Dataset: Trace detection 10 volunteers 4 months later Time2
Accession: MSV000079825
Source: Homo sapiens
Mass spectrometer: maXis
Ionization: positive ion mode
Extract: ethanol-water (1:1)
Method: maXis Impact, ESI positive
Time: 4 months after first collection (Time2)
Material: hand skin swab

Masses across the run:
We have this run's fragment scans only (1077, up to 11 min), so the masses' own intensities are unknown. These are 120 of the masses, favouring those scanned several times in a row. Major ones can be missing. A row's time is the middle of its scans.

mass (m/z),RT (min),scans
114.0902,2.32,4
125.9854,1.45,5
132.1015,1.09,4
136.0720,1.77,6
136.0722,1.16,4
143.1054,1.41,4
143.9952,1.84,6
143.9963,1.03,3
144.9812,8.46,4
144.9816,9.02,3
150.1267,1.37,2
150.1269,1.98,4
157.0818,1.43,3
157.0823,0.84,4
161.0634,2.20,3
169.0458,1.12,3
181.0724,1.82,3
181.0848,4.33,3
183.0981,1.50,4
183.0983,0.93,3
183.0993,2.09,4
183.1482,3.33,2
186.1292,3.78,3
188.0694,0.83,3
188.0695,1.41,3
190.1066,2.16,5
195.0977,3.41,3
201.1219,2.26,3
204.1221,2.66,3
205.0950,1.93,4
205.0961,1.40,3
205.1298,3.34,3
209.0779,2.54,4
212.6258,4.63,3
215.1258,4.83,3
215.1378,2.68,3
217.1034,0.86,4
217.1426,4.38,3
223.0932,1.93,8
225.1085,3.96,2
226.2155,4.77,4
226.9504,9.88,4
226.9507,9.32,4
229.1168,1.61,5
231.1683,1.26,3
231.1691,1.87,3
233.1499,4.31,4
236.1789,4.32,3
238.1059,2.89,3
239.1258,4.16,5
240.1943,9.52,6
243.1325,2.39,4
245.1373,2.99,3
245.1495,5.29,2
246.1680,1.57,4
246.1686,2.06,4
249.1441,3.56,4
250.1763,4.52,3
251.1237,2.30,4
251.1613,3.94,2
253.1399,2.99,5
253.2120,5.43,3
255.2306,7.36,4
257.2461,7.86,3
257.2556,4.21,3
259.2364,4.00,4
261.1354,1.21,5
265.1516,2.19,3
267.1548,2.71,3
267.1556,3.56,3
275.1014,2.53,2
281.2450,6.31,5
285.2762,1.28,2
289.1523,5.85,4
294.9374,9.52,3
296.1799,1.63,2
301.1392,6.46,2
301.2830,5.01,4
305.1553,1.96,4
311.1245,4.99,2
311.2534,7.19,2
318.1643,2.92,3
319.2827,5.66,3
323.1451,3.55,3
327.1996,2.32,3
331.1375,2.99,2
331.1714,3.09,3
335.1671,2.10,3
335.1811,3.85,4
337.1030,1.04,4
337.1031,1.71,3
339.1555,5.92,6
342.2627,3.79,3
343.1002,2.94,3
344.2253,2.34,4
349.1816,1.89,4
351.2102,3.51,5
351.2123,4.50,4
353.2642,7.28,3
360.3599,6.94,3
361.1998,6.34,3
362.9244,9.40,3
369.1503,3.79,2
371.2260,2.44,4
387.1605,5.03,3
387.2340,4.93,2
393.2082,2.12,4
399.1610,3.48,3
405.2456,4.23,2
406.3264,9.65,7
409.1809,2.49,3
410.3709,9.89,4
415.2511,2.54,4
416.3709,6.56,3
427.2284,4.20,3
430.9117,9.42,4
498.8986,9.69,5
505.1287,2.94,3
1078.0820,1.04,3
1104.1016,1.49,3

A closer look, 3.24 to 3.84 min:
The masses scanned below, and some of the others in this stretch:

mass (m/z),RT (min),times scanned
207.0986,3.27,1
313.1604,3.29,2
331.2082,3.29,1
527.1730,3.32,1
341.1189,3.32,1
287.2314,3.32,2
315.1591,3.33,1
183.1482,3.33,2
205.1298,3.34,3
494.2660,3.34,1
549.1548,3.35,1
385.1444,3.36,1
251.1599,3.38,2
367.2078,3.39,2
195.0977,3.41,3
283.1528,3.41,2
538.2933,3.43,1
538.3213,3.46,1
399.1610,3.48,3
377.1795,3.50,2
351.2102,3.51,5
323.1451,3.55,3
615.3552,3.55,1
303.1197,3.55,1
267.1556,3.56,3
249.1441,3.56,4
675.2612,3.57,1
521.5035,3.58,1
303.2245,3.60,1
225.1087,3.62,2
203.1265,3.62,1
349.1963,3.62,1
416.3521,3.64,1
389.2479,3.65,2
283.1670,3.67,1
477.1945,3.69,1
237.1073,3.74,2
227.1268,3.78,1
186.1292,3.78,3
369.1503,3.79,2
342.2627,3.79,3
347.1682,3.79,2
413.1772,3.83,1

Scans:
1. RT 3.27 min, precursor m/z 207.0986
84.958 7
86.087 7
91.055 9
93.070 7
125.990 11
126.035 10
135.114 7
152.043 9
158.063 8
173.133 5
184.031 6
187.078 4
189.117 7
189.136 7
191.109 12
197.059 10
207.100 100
Ion formula C10H16NaO3+; adduct and structure open. This ion alone may not settle the call.

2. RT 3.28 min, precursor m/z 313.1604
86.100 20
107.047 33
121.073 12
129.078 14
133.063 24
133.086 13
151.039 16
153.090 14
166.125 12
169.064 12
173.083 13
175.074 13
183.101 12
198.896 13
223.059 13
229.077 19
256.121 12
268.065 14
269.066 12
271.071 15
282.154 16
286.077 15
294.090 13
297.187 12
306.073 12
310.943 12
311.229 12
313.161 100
Best ion formula, uncertain: C14H26NaO6+. This ion alone may not settle the call. Much of the strong signal is not assigned to this ion.

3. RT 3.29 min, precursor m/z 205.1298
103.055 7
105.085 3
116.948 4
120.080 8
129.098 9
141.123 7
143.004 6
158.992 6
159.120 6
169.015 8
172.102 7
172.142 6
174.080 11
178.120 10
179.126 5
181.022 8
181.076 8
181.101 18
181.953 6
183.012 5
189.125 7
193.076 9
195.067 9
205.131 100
Best ion formula, uncertain: C10H18N2NaO+. This ion alone may not settle the call.

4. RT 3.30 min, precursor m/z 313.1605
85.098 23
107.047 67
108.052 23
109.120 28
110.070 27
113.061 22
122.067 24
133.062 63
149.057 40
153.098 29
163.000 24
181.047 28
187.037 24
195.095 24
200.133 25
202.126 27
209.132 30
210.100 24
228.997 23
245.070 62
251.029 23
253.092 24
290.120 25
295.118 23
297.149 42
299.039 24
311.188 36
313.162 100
Ion formula C14H26NaO6+; adduct and structure open. This ion alone may not settle the call. Much of the strong signal is not assigned to this ion.

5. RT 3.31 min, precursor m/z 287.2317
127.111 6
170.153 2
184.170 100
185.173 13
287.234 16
[M+H]+ of C15H30N2O3, probably carboxymethyl-dimethyl-[3-(octanoylamino)propyl]azanium, CCCCCCCC(=O)NCCC[N+](C)(C)CC(=O)[O-]. This scan alone may not settle the call.
Possible structures for C15H30N2O3 [M+H]+ (probability):
- carboxymethyl-dimethyl-[3-(octanoylamino)propyl]azanium, CCCCCCCC(=O)NCCC[N+](C)(C)CC(=O)[O-] 0.75
- other 0.25
Peak assignments:
- 287.234 C15H31N2O3+ precursor
- 184.170 C11H22NO+ (*CCCNC(=O)CCCCCCC)
- 127.111 C8H15O+ (*C(=O)CCCCCCC)

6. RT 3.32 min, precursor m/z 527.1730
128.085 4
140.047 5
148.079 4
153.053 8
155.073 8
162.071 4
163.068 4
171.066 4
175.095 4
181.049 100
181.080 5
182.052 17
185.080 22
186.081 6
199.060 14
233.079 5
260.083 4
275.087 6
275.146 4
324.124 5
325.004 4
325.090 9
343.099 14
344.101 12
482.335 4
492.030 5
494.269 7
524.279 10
Tentatively COc1cc(C(=O)OCC2OC(Oc3cc(OC)c(OC)c(OC)c3)C(O)C(O)C2O)cc(OC)c1O or a related isomer (C24H30O13, [M+H]+). Class: Tannins.
Possible structures for C24H30O13 [M+H]+ (probability):
- COc1cc(C(=O)OCC2OC(Oc3cc(OC)c(OC)c(OC)c3)C(O)C(O)C2O)cc(OC)c1O 0.12
- COc1cc(OC)c(OC2OC(COC(=O)c3cc(OC)c(O)c(OC)c3)C(O)C(O)C2O)c(OC)c1 (in silico) 0.04
- other 0.84
Peak assignments:
- 343.099 C15H19O9+
- 325.090 C15H17O8+
- 233.079 C13H13O4+
- 199.060 C9H11O5+
- 185.080 C9H13O4+
- 181.049 C9H9O4+
- 153.053 C8H9O3+

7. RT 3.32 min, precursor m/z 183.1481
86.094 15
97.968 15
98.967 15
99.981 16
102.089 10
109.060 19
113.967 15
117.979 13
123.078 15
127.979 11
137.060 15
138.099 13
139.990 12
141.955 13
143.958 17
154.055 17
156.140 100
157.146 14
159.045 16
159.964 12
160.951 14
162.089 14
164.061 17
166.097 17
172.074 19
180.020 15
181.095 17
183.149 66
Best ion formula, uncertain: C10H19N2O+. This scan alone may not settle the call. Much of the strong signal is not assigned to this ion.

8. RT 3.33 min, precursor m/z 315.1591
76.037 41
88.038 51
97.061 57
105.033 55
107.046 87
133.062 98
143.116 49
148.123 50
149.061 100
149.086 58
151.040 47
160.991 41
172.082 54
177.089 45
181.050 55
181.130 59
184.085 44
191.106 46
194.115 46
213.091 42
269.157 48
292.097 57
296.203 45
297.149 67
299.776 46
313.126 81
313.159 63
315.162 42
Best ion formula, uncertain: C19H23O4+. Much of the strong signal is not assigned to this ion.

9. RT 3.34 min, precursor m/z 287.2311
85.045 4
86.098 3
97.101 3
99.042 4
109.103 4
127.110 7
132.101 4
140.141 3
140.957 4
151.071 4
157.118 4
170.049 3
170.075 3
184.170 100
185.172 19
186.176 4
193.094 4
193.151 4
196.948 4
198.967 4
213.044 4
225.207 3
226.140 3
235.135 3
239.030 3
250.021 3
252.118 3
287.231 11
[M+H]+ of C15H30N2O3, probably carboxymethyl-dimethyl-[3-(octanoylamino)propyl]azanium, CCCCCCCC(=O)NCCC[N+](C)(C)CC(=O)[O-]. This scan alone may not settle the call.
Possible structures for C15H30N2O3 [M+H]+ (probability):
- carboxymethyl-dimethyl-[3-(octanoylamino)propyl]azanium, CCCCCCCC(=O)NCCC[N+](C)(C)CC(=O)[O-] 0.74
- other 0.26
Peak assignments:
- 287.231 C15H31N2O3+ precursor
- 184.170 C11H22NO+ (*CCCNC(=O)CCCCCCC)
- 127.110 C8H15O+ (*C(=O)CCCCCCC)

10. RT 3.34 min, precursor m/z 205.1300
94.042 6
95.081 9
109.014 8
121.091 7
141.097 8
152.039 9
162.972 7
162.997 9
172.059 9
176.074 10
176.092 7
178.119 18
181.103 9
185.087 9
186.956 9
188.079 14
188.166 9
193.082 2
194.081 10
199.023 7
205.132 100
Best ion formula, uncertain: C10H18N2NaO+. This ion alone may not settle the call.

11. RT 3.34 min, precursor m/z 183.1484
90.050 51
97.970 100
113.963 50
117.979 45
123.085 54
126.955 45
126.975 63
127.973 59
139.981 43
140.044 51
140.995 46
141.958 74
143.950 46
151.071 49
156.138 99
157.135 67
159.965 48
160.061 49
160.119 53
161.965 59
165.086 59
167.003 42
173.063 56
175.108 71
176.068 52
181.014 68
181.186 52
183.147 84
Best ion formula, uncertain: C10H19N2O+. This scan alone may not settle the call. Much of the strong signal is not assigned to this ion.

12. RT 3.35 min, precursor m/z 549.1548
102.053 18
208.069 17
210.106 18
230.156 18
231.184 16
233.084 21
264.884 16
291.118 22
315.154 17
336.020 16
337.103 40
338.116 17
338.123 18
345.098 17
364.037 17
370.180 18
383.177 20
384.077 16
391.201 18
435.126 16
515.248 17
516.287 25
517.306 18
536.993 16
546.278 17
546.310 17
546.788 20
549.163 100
Elutes with scan 6, and the two masses fit one molecule, C24H30O13, as [M+H]+ there and [M+Na]+ here. The ion is then C24H30NaO13+.

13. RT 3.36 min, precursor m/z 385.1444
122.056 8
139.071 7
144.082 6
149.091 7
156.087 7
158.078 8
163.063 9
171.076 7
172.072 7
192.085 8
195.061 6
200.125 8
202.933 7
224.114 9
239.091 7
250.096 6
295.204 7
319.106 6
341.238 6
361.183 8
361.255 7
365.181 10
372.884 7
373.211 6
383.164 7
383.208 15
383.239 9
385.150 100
Ion formula C16H26NaO9+; adduct and structure open. This ion alone may not settle the call.

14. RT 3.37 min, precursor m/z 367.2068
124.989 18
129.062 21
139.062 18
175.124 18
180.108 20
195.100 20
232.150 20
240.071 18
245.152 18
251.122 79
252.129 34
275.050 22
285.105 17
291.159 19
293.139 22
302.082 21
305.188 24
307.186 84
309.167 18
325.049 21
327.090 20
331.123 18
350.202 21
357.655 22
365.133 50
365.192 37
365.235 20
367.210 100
Best ion formula, uncertain: C18H32NaO6+. This ion alone may not settle the call.

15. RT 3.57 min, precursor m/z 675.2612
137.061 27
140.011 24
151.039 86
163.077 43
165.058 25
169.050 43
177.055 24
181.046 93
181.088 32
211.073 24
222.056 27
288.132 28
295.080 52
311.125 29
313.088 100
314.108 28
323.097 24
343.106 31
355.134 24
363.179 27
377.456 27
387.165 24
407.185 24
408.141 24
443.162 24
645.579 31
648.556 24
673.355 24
Best ion formula, uncertain: C34H43O14+.
Possible structures for C34H42O14 [M+H]+ (probability):
- COc1cc(CC(CO)C(CO)Cc2ccc(OC3OC(COC(=O)c4ccc(O)c(OC)c4)C(O)C(O)C3O)c(OC)c2)ccc1O 0.14
- other 0.86
Peak assignments:
- 407.185 C25H27O5+
- 387.165 C18H27O9+
- 363.179 C20H27O6+
- 355.134 C24H19O3+
- 323.097 C12H19O10+
- 313.088 C21H13O3+
- 311.125 C19H19O4+
- 295.080 C14H15O7+
- 211.073 C14H11O2+
- 181.088 C10H13O3+
- 177.055 C10H9O3+
- 169.050 C8H9O4+
- 163.077 C10H11O2+
- 151.039 C8H7O3+
- 137.061 C8H9O2+

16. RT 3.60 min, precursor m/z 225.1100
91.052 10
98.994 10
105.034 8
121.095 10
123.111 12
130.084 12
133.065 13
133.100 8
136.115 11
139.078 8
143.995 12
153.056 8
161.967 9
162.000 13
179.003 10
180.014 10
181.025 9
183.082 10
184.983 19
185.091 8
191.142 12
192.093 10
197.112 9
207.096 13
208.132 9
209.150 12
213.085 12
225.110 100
Best ion formula, uncertain: C10H18NaO4+. This ion alone may not settle the call. Much of the strong signal is not assigned to this ion.

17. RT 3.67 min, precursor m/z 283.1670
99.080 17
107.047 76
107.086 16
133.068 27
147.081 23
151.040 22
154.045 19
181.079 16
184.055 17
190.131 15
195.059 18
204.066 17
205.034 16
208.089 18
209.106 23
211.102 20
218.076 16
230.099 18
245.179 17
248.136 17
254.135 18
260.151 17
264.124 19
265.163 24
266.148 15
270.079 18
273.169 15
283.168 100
Best ion formula, uncertain: C19H23O2+. This scan alone may not settle the call. Much of the strong signal is not assigned to this ion.

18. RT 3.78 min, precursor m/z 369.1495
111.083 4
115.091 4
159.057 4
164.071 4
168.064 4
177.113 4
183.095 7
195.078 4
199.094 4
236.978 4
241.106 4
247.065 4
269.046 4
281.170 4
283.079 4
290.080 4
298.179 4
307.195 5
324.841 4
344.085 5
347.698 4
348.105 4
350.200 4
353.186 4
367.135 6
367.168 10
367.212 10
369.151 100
Ion formula C16H26NaO8+; adduct and structure open. This ion alone may not settle the call.

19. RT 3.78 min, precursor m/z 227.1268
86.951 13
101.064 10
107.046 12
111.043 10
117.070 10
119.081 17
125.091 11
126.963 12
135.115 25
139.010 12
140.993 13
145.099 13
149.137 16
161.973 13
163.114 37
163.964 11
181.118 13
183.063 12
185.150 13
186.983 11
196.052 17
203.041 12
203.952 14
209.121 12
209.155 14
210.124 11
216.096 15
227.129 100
Best ion formula, uncertain: C12H19O4+. This scan alone may not settle the call. Much of the strong signal is not assigned to this ion.

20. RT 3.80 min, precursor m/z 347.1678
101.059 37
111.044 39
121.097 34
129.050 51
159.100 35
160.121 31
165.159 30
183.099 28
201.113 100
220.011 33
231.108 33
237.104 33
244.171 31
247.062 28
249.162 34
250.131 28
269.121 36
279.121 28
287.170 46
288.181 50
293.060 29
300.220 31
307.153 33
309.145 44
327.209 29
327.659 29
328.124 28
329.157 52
Ion formula C16H27O8+; adduct and structure open. This scan alone may not settle the call. Much of the strong signal is not assigned to this ion.

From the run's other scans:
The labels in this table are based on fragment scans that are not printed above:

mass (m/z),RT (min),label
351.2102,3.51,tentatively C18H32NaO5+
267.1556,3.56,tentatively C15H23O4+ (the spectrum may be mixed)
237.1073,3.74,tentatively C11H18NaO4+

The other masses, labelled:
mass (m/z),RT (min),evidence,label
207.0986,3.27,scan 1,probably C10H16NaO3+
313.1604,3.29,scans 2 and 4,tentatively C14H26NaO6+ (the spectrum may be mixed)
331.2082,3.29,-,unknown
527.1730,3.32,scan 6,"tentatively COc1cc(C(=O)OCC2OC(Oc3cc(OC)c(OC)c(OC)c3)C(O)C(O)C2O)cc(OC)c1O or an isomer, C24H30O13 [M+H]+"
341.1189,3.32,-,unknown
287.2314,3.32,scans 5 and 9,"likely carboxymethyl-dimethyl-[3-(octanoylamino)propyl]azanium, C15H30N2O3 [M+H]+, usually a lab contaminant"
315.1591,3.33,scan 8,tentatively C19H23O4+ (the spectrum may be mixed)
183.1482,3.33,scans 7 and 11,tentatively C10H19N2O+ (the spectrum may be mixed)
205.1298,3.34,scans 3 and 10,tentatively C10H18N2NaO+
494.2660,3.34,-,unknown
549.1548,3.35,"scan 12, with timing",probably [M+Na]+ of the molecule that gives 527.1730 (C24H30O13)
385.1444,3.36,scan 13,probably C16H26NaO9+
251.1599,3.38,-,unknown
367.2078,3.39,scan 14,tentatively C18H32NaO6+
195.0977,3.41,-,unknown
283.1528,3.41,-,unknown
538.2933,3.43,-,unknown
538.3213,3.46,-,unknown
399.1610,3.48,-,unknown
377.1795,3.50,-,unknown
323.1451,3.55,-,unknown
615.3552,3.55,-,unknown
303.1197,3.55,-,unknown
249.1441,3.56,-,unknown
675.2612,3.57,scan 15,tentatively C34H43O14+
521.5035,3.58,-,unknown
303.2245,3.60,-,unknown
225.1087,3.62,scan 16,tentatively C10H18NaO4+ (the spectrum may be mixed)
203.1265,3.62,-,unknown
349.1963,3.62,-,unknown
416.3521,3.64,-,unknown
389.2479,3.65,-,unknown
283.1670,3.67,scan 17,tentatively C19H23O2+ (the spectrum may be mixed)
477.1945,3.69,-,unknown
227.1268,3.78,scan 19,tentatively C12H19O4+ (the spectrum may be mixed)
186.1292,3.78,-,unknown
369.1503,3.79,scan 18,probably C16H26NaO8+
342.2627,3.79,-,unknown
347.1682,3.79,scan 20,probably C16H27O8+ (the spectrum may be mixed)
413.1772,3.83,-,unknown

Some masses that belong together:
- At 3.32 min, 2 masses probably come from one molecule, tentatively COc1cc(C(=O)OCC2OC(Oc3cc(OC)c(OC)c(OC)c3)C(O)C(O)C2O)cc(OC)c1O or an isomer (C24H30O13): 527.1730 [M+H]+ and 549.1548 [M+Na]+.